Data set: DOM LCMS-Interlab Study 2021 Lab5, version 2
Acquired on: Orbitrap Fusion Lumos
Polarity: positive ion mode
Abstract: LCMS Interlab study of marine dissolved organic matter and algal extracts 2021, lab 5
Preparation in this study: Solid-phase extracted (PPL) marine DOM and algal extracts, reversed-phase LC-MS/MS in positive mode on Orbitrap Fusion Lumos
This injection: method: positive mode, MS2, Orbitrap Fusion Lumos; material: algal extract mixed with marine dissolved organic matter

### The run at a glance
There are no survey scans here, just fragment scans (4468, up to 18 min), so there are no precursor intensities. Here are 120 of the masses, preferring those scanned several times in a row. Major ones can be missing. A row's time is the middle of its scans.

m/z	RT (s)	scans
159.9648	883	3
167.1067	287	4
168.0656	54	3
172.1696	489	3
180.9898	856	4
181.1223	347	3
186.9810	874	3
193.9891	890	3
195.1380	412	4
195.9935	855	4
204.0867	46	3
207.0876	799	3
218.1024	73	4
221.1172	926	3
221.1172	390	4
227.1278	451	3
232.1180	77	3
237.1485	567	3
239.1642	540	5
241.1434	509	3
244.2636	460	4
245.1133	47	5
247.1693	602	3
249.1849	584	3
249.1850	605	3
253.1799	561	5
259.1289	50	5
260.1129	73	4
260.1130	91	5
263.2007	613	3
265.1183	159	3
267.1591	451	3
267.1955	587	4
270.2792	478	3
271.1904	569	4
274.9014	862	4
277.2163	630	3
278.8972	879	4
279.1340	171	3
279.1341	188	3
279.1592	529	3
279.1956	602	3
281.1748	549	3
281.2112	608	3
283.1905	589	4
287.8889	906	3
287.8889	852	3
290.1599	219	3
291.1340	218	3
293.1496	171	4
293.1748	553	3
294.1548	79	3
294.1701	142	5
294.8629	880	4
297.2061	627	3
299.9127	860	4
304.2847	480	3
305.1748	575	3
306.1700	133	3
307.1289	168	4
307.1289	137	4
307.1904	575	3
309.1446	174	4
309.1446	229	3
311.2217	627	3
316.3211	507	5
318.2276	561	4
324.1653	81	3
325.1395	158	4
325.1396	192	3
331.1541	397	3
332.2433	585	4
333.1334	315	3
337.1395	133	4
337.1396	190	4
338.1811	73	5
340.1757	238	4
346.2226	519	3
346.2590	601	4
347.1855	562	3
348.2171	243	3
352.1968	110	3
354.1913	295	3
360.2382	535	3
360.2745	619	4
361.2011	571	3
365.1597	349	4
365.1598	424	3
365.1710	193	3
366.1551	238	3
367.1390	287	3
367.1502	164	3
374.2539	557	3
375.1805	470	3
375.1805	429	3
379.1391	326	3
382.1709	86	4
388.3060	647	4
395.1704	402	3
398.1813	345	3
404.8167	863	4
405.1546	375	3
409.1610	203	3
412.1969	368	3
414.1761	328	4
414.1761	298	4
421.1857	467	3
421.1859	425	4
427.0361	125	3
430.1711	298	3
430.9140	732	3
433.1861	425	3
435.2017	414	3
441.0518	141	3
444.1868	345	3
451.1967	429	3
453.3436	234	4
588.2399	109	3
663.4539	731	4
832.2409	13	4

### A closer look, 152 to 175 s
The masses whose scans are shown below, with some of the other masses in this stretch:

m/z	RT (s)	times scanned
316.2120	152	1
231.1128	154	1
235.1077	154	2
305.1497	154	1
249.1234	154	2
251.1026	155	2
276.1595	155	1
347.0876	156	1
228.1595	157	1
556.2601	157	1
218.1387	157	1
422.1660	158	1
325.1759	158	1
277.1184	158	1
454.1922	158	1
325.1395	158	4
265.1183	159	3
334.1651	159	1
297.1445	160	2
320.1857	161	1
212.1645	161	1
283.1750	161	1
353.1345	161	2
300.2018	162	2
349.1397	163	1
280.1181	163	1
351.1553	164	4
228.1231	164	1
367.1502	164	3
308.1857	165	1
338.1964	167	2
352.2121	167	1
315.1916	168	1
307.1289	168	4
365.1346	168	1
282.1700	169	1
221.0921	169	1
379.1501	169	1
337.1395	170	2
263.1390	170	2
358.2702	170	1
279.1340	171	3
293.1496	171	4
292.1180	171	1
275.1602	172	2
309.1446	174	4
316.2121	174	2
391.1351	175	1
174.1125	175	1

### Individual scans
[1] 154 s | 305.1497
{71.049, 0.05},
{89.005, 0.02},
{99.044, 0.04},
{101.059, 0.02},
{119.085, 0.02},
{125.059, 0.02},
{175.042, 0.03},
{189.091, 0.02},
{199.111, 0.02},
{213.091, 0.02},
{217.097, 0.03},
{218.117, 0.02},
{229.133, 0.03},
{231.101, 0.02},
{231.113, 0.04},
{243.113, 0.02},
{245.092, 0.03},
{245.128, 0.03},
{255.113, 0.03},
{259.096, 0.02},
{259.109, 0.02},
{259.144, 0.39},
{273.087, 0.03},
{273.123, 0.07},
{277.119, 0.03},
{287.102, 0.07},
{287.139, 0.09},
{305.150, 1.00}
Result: Ion formula C16H21N2O4+; adduct and structure open. Confidence 0.99.
Annotated peaks:
  71.049 C4H7O+
  99.044 C5H7O2+
  101.059 C5H9O2+
  119.085 C9H11+
  125.059 C7H9O2+
  189.091 C12H13O2+
  199.111 C14H15O+
  213.091 C14H13O2+
  217.097 C12H13N2O2+
  218.117 C13H16NO2+
  229.133 C14H17N2O+
  231.101 C14H15O3+
  231.113 C13H15N2O2+
  243.113 C14H15N2O2+
  245.092 C13H13N2O3+
  245.128 C14H17N2O2+
  255.113 C15H15N2O2+
  259.096 C15H15O4+
  259.144 C15H19N2O2+
  273.123 C15H17N2O3+
  277.119 C14H17N2O4+
  287.139 C16H19N2O3+
  305.150 C16H21N2O4+ (precursor)

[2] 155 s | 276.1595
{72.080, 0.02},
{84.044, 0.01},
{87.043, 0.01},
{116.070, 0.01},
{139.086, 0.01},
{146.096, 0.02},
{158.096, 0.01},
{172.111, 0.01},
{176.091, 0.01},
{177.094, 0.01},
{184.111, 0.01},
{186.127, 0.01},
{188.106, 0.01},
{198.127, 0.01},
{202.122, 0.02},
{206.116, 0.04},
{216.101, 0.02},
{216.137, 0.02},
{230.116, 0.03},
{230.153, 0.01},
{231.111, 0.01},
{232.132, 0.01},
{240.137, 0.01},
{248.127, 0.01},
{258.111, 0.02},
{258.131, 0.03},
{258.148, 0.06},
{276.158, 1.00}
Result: Ion formula C16H22NO3+; adduct and structure open. Confidence 0.98.
Annotated peaks:
  72.080 C4H10N+
  84.044 C4H6NO+
  87.043 C4H7O2+
  116.070 C5H10NO2+
  146.096 C10H12N+
  158.096 C11H12N+
  172.111 C12H14N+
  184.111 C13H14N+
  186.127 C13H16N+
  188.106 C12H14NO+
  198.127 C14H16N+
  202.122 C13H16NO+
  206.116 C12H16NO2+
  216.101 C13H14NO2+
  216.137 C14H18NO+
  230.116 C14H16NO2+
  230.153 C15H20NO+
  232.132 C14H18NO2+
  240.137 C16H18NO+
  248.127 C14H18NO3+
  258.148 C16H20NO2+
  276.158 C16H22NO3+ (precursor)

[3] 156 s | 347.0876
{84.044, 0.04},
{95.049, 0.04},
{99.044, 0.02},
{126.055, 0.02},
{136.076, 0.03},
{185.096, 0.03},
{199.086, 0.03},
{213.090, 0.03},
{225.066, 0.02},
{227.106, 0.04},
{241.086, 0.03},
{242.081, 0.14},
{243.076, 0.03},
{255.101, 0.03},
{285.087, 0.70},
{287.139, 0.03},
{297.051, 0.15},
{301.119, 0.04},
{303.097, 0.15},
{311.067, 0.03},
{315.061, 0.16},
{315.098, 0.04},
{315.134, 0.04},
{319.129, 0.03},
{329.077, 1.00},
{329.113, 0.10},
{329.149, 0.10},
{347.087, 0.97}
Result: C16H15N2O7+; most likely C16H14N2O7 as [M+H]+. No structure assigned. Confidence 0.92.
Chance of each structure for C16H14N2O7 [M+H]+:
  COC(=O)c1c(C)nc(CO)c(C(=O)O)c1-c1ccccc1[N+](=O)[O-] 20%
  something else 80%
Annotated peaks:
  242.081 C14H12NO3+
  285.087 C15H13N2O4+
  297.051 C15H9N2O5+
  303.097 C15H15N2O5+
  315.061 C15H11N2O6+
  329.077 C16H13N2O6+
  347.087 C16H15N2O7+ (precursor)

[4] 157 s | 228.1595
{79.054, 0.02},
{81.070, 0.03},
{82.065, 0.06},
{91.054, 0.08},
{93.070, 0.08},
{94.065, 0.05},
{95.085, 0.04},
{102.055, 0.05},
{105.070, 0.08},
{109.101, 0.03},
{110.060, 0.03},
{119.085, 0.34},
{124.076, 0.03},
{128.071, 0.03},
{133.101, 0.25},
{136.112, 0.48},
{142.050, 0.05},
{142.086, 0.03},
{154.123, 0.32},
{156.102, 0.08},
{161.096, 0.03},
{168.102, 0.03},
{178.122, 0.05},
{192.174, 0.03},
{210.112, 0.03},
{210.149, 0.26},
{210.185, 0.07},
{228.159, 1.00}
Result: C12H22NO3+; most likely C12H21NO3 as [M+H]+. No structure assigned. Confidence 0.94.
Annotated peaks:
  79.054 C6H7+
  81.070 C6H9+
  82.065 C5H8N+
  91.054 C7H7+
  93.070 C7H9+
  94.065 C6H8N+
  95.085 C7H11+
  102.055 C4H8NO2+
  105.070 C8H9+
  109.101 C8H13+
  110.060 C6H8NO+
  119.085 C9H11+
  124.076 C7H10NO+
  128.071 C6H10NO2+
  133.101 C10H13+
  136.112 C9H14N+
  142.050 C6H8NO3+
  142.086 C7H12NO2+
  154.123 C9H16NO+
  156.102 C8H14NO2+
  161.096 C11H13O+
  168.102 C9H14NO2+
  178.122 C11H16NO+
  210.149 C12H20NO2+
  228.159 C12H22NO3+ (precursor)

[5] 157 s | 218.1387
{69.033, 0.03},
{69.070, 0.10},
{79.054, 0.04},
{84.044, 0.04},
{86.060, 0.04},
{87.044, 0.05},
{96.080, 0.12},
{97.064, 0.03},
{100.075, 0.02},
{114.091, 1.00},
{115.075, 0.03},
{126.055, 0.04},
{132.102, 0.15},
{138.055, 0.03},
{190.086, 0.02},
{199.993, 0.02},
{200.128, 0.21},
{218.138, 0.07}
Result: Ion formula C10H20NO4+; adduct and structure open. Confidence 1.00.
Annotated peaks:
  69.070 C5H9+
  84.044 C4H6NO+
  86.060 C4H8NO+
  87.044 C4H7O2+
  96.080 C6H10N+
  114.091 C6H12NO+
  132.102 C6H14NO2+
  200.128 C10H18NO3+
  218.138 C10H20NO4+ (precursor)

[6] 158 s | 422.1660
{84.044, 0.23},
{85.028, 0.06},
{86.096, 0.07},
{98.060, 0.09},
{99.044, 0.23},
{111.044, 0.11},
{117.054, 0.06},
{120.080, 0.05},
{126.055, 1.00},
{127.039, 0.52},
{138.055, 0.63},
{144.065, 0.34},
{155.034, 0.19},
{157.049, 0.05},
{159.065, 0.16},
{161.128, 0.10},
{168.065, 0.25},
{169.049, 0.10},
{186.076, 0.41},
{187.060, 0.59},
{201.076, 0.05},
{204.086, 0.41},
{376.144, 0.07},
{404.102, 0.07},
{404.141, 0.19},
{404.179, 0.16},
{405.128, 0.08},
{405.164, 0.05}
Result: Ion formula C17H28NO11+; adduct and structure open. Confidence 1.00.
Annotated peaks:
  84.044 C4H6NO+
  85.028 C4H5O2+
  86.096 C5H12N+
  98.060 C5H8NO+
  99.044 C5H7O2+
  111.044 C6H7O2+
  117.054 C5H9O3+
  120.080 C8H10N+
  126.055 C6H8NO2+
  127.039 C6H7O3+
  138.055 C7H8NO2+
  144.065 C6H10NO3+
  155.034 C7H7O4+
  157.049 C7H9O4+
  159.065 C7H11O4+
  168.065 C8H10NO3+
  169.049 C8H9O4+
  186.076 C8H12NO4+
  187.060 C8H11O5+
  201.076 C9H13O5+
  204.086 C8H14NO5+

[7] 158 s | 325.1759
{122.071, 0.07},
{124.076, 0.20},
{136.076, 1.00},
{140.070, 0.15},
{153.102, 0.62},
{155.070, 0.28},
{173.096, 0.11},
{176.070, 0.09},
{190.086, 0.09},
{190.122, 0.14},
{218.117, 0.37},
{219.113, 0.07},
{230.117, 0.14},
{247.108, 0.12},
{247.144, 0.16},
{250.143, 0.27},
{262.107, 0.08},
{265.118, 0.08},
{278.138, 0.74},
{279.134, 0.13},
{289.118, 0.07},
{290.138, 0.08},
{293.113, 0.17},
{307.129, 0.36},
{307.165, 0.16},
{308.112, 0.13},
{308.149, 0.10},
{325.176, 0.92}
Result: Ion formula C16H25N2O5+; adduct and structure open. Confidence 0.98.
Annotated peaks:
  124.076 C7H10NO+
  136.076 C8H10NO+
  140.070 C7H10NO2+
  153.102 C8H13N2O+
  155.070 C8H11O3+
  173.096 C12H13O+
  176.070 C10H10NO2+
  190.086 C11H12NO2+
  190.122 C12H16NO+
  218.117 C13H16NO2+
  219.113 C12H15N2O2+
  230.117 C14H16NO2+
  247.108 C13H15N2O3+
  247.144 C14H19N2O2+
  250.143 C14H20NO3+
  262.107 C14H16NO4+
  265.118 C13H17N2O4+
  278.138 C15H20NO4+
  279.134 C14H19N2O4+
  290.138 C16H20NO4+
  307.165 C16H23N2O4+
  308.149 C16H22NO5+
  325.176 C16H25N2O5+ (precursor)

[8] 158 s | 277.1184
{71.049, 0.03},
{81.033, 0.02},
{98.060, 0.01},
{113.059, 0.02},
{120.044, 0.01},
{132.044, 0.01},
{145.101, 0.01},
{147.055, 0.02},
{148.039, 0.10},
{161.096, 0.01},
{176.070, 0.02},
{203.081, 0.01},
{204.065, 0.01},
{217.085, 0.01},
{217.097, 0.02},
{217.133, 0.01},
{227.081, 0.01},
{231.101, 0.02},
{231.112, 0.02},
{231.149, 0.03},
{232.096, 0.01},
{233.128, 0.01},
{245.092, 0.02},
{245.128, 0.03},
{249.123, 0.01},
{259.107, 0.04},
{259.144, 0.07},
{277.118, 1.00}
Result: Ion formula C14H17N2O4+; adduct and structure open. Confidence 0.99.
Annotated peaks:
  71.049 C4H7O+
  81.033 C5H5O+
  98.060 C5H8NO+
  113.059 C6H9O2+
  120.044 C7H6NO+
  132.044 C8H6NO+
  145.101 C11H13+
  147.055 C8H7N2O+
  148.039 C8H6NO2+
  161.096 C11H13O+
  176.070 C10H10NO2+
  203.081 C11H11N2O2+
  204.065 C11H10NO3+
  217.085 C13H13O3+
  217.097 C12H13N2O2+
  227.081 C13H11N2O2+
  231.112 C13H15N2O2+
  232.096 C13H14NO3+
  233.128 C13H17N2O2+
  245.092 C13H13N2O3+
  249.123 C13H17N2O3+
  259.107 C14H15N2O3+
  277.118 C14H17N2O4+ (precursor)

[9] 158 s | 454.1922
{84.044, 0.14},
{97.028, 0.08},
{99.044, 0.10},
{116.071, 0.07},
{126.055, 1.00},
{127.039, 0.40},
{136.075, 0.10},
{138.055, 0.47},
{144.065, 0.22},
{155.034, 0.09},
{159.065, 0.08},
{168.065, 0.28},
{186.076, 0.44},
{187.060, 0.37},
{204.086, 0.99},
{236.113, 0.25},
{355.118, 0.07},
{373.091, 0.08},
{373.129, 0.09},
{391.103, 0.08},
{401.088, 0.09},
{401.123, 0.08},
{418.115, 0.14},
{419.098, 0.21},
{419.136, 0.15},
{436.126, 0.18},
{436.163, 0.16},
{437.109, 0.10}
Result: C18H32NO12+; most likely C18H31NO12 as [M+H]+. No structure assigned. Confidence 0.98.
Annotated peaks:
  84.044 C4H6NO+
  97.028 C5H5O2+
  99.044 C5H7O2+
  116.071 C5H10NO2+
  126.055 C6H8NO2+
  127.039 C6H7O3+
  136.075 C8H10NO+
  138.055 C7H8NO2+
  144.065 C6H10NO3+
  155.034 C7H7O4+
  159.065 C7H11O4+
  168.065 C8H10NO3+
  186.076 C8H12NO4+
  187.060 C8H11O5+
  204.086 C8H14NO5+
  236.113 C9H18NO6+

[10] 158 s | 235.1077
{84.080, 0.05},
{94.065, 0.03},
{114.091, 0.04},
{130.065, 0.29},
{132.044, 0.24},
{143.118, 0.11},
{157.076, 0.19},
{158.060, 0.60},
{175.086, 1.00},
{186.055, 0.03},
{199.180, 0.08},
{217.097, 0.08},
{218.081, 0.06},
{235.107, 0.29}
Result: C12H15N2O3+; most likely C12H14N2O3 as [M+H]+. No structure assigned. Confidence 0.93.
Chance of each structure for C12H14N2O3 [M+H]+:
  COC(=O)C(N)CC1C(=O)Nc2ccccc21 (in silico) 15%
  COC(=O)CC1c2ccccc2NC(=O)C1N 5%
  COC(=O)C1CC2c3ccccc3NOC2N1 5%
  COC(=O)C1CC2(O)c3ccccc3NC2N1 5%
  something else 70%
Annotated peaks:
  84.080 C5H10N+
  130.065 C9H8N+
  132.044 C8H6NO+
  157.076 C10H9N2+
  158.060 C10H8NO+
  175.086 C10H11N2O+
  217.097 C12H13N2O2+
  218.081 C12H12NO3+
  235.107 C12H15N2O3+ (precursor)

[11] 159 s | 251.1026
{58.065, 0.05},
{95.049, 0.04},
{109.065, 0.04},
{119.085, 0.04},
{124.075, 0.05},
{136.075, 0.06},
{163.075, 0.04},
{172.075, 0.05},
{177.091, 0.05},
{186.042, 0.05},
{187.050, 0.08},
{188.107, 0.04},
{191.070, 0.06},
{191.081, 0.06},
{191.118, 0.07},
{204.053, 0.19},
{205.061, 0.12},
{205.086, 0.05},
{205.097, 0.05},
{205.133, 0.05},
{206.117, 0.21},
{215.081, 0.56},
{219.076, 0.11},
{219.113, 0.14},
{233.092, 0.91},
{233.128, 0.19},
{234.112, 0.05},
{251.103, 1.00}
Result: Ion formula C12H15N2O4+; adduct and structure open. Confidence 0.98.
Annotated peaks:
  58.065 C3H8N+
  95.049 C6H7O+
  109.065 C7H9O+
  119.085 C9H11+
  124.075 C7H10NO+
  136.075 C8H10NO+
  163.075 C10H11O2+
  172.075 C11H10NO+
  177.091 C11H13O2+
  187.050 C10H7N2O2+
  191.070 C11H11O3+
  191.081 C10H11N2O2+
  204.053 C10H8N2O3+•
  205.061 C10H9N2O3+
  205.097 C11H13N2O2+
  215.081 C12H11N2O2+
  219.076 C11H11N2O3+
  233.092 C12H13N2O3+
  251.103 C12H15N2O4+ (precursor)

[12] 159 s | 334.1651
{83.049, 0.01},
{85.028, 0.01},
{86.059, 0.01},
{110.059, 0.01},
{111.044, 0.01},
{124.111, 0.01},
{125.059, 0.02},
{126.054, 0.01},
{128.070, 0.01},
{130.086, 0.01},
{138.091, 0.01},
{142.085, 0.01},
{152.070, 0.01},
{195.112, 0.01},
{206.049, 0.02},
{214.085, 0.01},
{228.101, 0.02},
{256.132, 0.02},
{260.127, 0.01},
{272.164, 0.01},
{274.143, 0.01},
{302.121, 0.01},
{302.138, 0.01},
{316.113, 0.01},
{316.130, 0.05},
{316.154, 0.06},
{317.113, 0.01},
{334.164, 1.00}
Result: C18H24NO5+; most likely C18H23NO5 as [M+H]+. No structure assigned. Confidence 0.94.
Annotated peaks:
  83.049 C5H7O+
  85.028 C4H5O2+
  86.059 C4H8NO+
  110.059 C6H8NO+
  111.044 C6H7O2+
  124.111 C8H14N+
  125.059 C7H9O2+
  126.054 C6H8NO2+
  128.070 C6H10NO2+
  130.086 C6H12NO2+
  138.091 C8H12NO+
  142.085 C7H12NO2+
  152.070 C8H10NO2+
  214.085 C13H12NO2+
  228.101 C14H14NO2+
  256.132 C16H18NO2+
  260.127 C15H18NO3+
  272.164 C17H22NO2+
  274.143 C16H20NO3+
  302.138 C17H20NO4+
  316.130 C18H20O5+•
  316.154 C18H22NO4+
  334.164 C18H24NO5+ (precursor)

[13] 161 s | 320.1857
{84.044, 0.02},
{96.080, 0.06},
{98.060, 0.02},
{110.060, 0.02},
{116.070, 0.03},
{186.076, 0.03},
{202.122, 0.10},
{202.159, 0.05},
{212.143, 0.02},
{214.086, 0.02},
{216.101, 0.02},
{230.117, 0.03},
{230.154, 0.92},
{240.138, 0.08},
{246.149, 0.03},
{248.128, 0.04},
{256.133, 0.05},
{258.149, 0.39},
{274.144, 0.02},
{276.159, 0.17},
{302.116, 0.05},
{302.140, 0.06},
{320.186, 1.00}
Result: Ion formula C18H26NO4+; adduct and structure open. Confidence 0.99.
Annotated peaks:
  96.080 C6H10N+
  202.122 C13H16NO+
  202.159 C14H20N+
  230.154 C15H20NO+
  240.138 C16H18NO+
  256.133 C16H18NO2+
  258.149 C16H20NO2+
  276.159 C16H22NO3+
  320.186 C18H26NO4+ (precursor)

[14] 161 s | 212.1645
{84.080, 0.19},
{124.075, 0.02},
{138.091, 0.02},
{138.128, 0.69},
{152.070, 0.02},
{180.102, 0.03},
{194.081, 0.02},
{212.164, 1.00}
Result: Ion formula C12H22NO2+; adduct and structure open. Confidence 1.00.
Annotated peaks:
  84.080 C5H10N+
  138.128 C9H16N+
  212.164 C12H22NO2+ (precursor)

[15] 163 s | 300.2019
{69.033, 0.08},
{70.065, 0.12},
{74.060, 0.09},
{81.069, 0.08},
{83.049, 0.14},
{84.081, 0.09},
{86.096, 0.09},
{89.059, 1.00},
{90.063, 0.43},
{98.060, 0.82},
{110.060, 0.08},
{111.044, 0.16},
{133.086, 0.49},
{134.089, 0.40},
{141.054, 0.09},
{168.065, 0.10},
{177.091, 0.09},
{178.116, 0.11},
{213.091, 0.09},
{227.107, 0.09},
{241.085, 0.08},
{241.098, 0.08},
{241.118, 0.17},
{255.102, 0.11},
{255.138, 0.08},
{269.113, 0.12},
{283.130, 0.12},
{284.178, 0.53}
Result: Ion formula C12H30NO7+; adduct and structure open. Another ion of the same compound would help confirm this. Confidence 0.93.
Annotated peaks:
  69.033 C4H5O+
  81.069 C6H9+
  83.049 C5H7O+
  89.059 C4H9O2+
  111.044 C6H7O2+
  133.086 C6H13O3+
  141.054 C7H9O3+

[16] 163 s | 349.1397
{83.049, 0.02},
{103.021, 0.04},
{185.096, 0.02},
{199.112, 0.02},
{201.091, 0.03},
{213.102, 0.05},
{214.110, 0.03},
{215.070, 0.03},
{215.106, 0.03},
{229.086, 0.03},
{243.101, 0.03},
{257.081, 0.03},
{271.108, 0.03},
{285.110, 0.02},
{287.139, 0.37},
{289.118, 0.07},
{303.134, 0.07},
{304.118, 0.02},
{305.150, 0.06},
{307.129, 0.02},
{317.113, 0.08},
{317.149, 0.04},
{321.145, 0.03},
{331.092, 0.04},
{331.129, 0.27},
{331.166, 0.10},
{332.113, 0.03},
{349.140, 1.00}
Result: Ion formula C17H21N2O6+; adduct and structure open. Confidence 0.98.
Annotated peaks:
  83.049 C5H7O+
  185.096 C13H13O+
  199.112 C14H15O+
  201.091 C13H13O2+
  213.102 C13H13N2O+
  215.070 C13H11O3+
  215.106 C14H15O2+
  229.086 C14H13O3+
  243.101 C15H15O3+
  257.081 C15H13O4+
  271.108 C15H15N2O3+
  287.139 C16H19N2O3+
  289.118 C15H17N2O4+
  303.134 C16H19N2O4+
  304.118 C16H18NO5+
  305.150 C16H21N2O4+
  307.129 C15H19N2O5+
  317.113 C16H17N2O5+
  321.145 C16H21N2O5+
  331.129 C17H19N2O5+
  332.113 C17H18NO6+
  349.140 C17H21N2O6+ (precursor)

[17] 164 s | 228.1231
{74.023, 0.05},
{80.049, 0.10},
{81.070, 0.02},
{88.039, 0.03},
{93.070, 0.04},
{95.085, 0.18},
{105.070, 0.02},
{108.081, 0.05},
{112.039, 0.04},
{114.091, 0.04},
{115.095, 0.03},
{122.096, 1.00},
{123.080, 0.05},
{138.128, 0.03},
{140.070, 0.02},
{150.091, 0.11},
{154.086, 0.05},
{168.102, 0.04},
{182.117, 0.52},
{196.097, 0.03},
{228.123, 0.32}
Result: C11H18NO4+; most likely C11H17NO4 as [M+H]+. No structure assigned. Confidence 0.91.
Chance of each structure for C11H17NO4 [M+H]+:
  C=C(C)C1CNC(C(=O)O)C1CC(=O)OC (in silico) 15%
  something else 85%
Annotated peaks:
  74.023 C2H4NO2+
  80.049 C5H6N+
  95.085 C7H11+
  108.081 C7H10N+
  112.039 C5H6NO2+
  122.096 C8H12N+
  123.080 C8H11O+
  150.091 C9H12NO+
  154.086 C8H12NO2+
  182.117 C10H16NO2+
  228.123 C11H18NO4+ (precursor)

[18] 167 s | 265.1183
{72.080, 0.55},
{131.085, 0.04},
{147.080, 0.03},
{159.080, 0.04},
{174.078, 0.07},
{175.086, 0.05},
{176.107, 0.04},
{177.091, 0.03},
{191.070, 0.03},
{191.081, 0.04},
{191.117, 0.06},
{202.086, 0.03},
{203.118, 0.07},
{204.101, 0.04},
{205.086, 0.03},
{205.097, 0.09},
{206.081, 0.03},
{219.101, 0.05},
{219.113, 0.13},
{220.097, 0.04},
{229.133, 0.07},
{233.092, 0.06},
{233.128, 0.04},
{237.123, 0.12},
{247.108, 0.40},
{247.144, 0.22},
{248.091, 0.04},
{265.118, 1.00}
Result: Ion formula C13H17N2O4+; adduct and structure open. Confidence 0.99.
Annotated peaks:
  72.080 C4H10N+
  131.085 C10H11+
  147.080 C10H11O+
  159.080 C11H11O+
  174.078 C10H10N2O+•
  175.086 C10H11N2O+
  176.107 C11H14NO+
  177.091 C11H13O2+
  191.070 C11H11O3+
  191.081 C10H11N2O2+
  191.117 C11H15N2O+
  202.086 C12H12NO2+
  203.118 C12H15N2O+
  204.101 C12H14NO2+
  205.086 C12H13O3+
  205.097 C11H13N2O2+
  206.081 C11H12NO3+
  219.113 C12H15N2O2+
  220.097 C12H14NO3+
  233.092 C12H13N2O3+
  237.123 C12H17N2O3+
  247.108 C13H15N2O3+
  248.091 C13H14NO4+
  265.118 C13H17N2O4+ (precursor)

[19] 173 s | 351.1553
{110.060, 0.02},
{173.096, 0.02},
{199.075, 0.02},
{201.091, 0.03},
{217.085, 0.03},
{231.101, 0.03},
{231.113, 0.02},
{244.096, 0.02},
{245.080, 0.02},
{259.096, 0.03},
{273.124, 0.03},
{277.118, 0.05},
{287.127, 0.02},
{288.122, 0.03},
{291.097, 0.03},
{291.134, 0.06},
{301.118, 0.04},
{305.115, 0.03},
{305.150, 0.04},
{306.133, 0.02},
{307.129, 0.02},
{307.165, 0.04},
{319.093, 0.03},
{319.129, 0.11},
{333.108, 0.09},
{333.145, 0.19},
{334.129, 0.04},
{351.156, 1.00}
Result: Ion formula C17H23N2O6+; adduct and structure open. Confidence 0.99.
Annotated peaks:
  110.060 C6H8NO+
  173.096 C12H13O+
  199.075 C13H11O2+
  201.091 C13H13O2+
  217.085 C13H13O3+
  231.101 C14H15O3+
  231.113 C13H15N2O2+
  244.096 C14H14NO3+
  245.080 C14H13O4+
  259.096 C15H15O4+
  273.124 C15H17N2O3+
  277.118 C14H17N2O4+
  288.122 C16H18NO4+
  291.097 C14H15N2O5+
  291.134 C15H19N2O4+
  301.118 C16H17N2O4+
  305.150 C16H21N2O4+
  306.133 C16H20NO5+
  307.129 C15H19N2O5+
  307.165 C16H23N2O4+
  319.129 C16H19N2O5+
  333.145 C17H21N2O5+
  334.129 C17H20NO6+
  351.156 C17H23N2O6+ (precursor)

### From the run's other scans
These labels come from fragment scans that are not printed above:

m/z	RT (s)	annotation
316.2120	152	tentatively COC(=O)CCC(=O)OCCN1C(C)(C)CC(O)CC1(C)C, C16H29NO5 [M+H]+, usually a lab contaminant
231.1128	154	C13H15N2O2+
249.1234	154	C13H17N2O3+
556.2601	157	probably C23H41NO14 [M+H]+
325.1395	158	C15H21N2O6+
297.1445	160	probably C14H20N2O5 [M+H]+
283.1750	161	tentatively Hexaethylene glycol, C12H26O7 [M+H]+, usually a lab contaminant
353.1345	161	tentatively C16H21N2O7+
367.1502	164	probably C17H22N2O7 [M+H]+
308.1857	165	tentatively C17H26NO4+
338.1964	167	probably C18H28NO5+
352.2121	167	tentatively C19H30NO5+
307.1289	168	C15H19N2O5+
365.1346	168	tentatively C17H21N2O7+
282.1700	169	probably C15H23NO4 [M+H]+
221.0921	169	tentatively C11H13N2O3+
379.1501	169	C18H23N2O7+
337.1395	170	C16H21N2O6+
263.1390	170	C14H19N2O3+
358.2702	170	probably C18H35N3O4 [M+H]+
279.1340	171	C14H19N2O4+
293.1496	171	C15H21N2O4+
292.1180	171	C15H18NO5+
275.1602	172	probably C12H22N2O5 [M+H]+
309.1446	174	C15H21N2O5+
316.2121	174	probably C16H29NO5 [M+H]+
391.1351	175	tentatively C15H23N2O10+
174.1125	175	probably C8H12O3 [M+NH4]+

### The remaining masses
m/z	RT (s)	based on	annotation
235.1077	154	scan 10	probably C12H14N2O3 [M+H]+
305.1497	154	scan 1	C16H21N2O4+
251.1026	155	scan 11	C12H15N2O4+
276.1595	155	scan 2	C16H22NO3+
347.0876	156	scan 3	probably C16H14N2O7 [M+H]+
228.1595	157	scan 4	probably C12H21NO3 [M+H]+
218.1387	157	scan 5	C10H20NO4+
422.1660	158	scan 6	C17H28NO11+
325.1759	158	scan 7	C16H25N2O5+
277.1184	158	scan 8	C14H17N2O4+
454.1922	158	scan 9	probably C18H31NO12 [M+H]+
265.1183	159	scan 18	C13H17N2O4+
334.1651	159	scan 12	probably C18H23NO5 [M+H]+
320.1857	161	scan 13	C18H26NO4+
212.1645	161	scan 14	C12H22NO2+
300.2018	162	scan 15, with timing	probably [M+NH4]+ of the molecule that gives 283.1750 (tentatively Hexaethylene glycol), usually a lab contaminant
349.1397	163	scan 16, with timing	probably [M+H-H2O]+ of the molecule that gives 367.1502 (C17H22N2O7)
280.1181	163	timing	probably [M+H-NH3]+ of the molecule that gives 297.1445 (C14H20N2O5)
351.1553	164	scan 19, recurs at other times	C17H23N2O6+ (perhaps background, or a peak's tail)
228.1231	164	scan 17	probably C11H17NO4 [M+H]+
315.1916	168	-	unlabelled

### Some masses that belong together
- At 160 s, 2 masses probably come from one molecule, C14H20N2O5: 297.1445 [M+H]+ and 280.1181 [M+H-NH3]+.
- At 161 s, 2 masses probably come from one molecule, tentatively Hexaethylene glycol (C12H26O7), usually a lab contaminant: 283.1750 [M+H]+ and 300.2018 [M+NH4]+.
- At 164 s, 2 masses probably come from one molecule, C17H22N2O7: 367.1502 [M+H]+ and 349.1397 [M+H-H2O]+.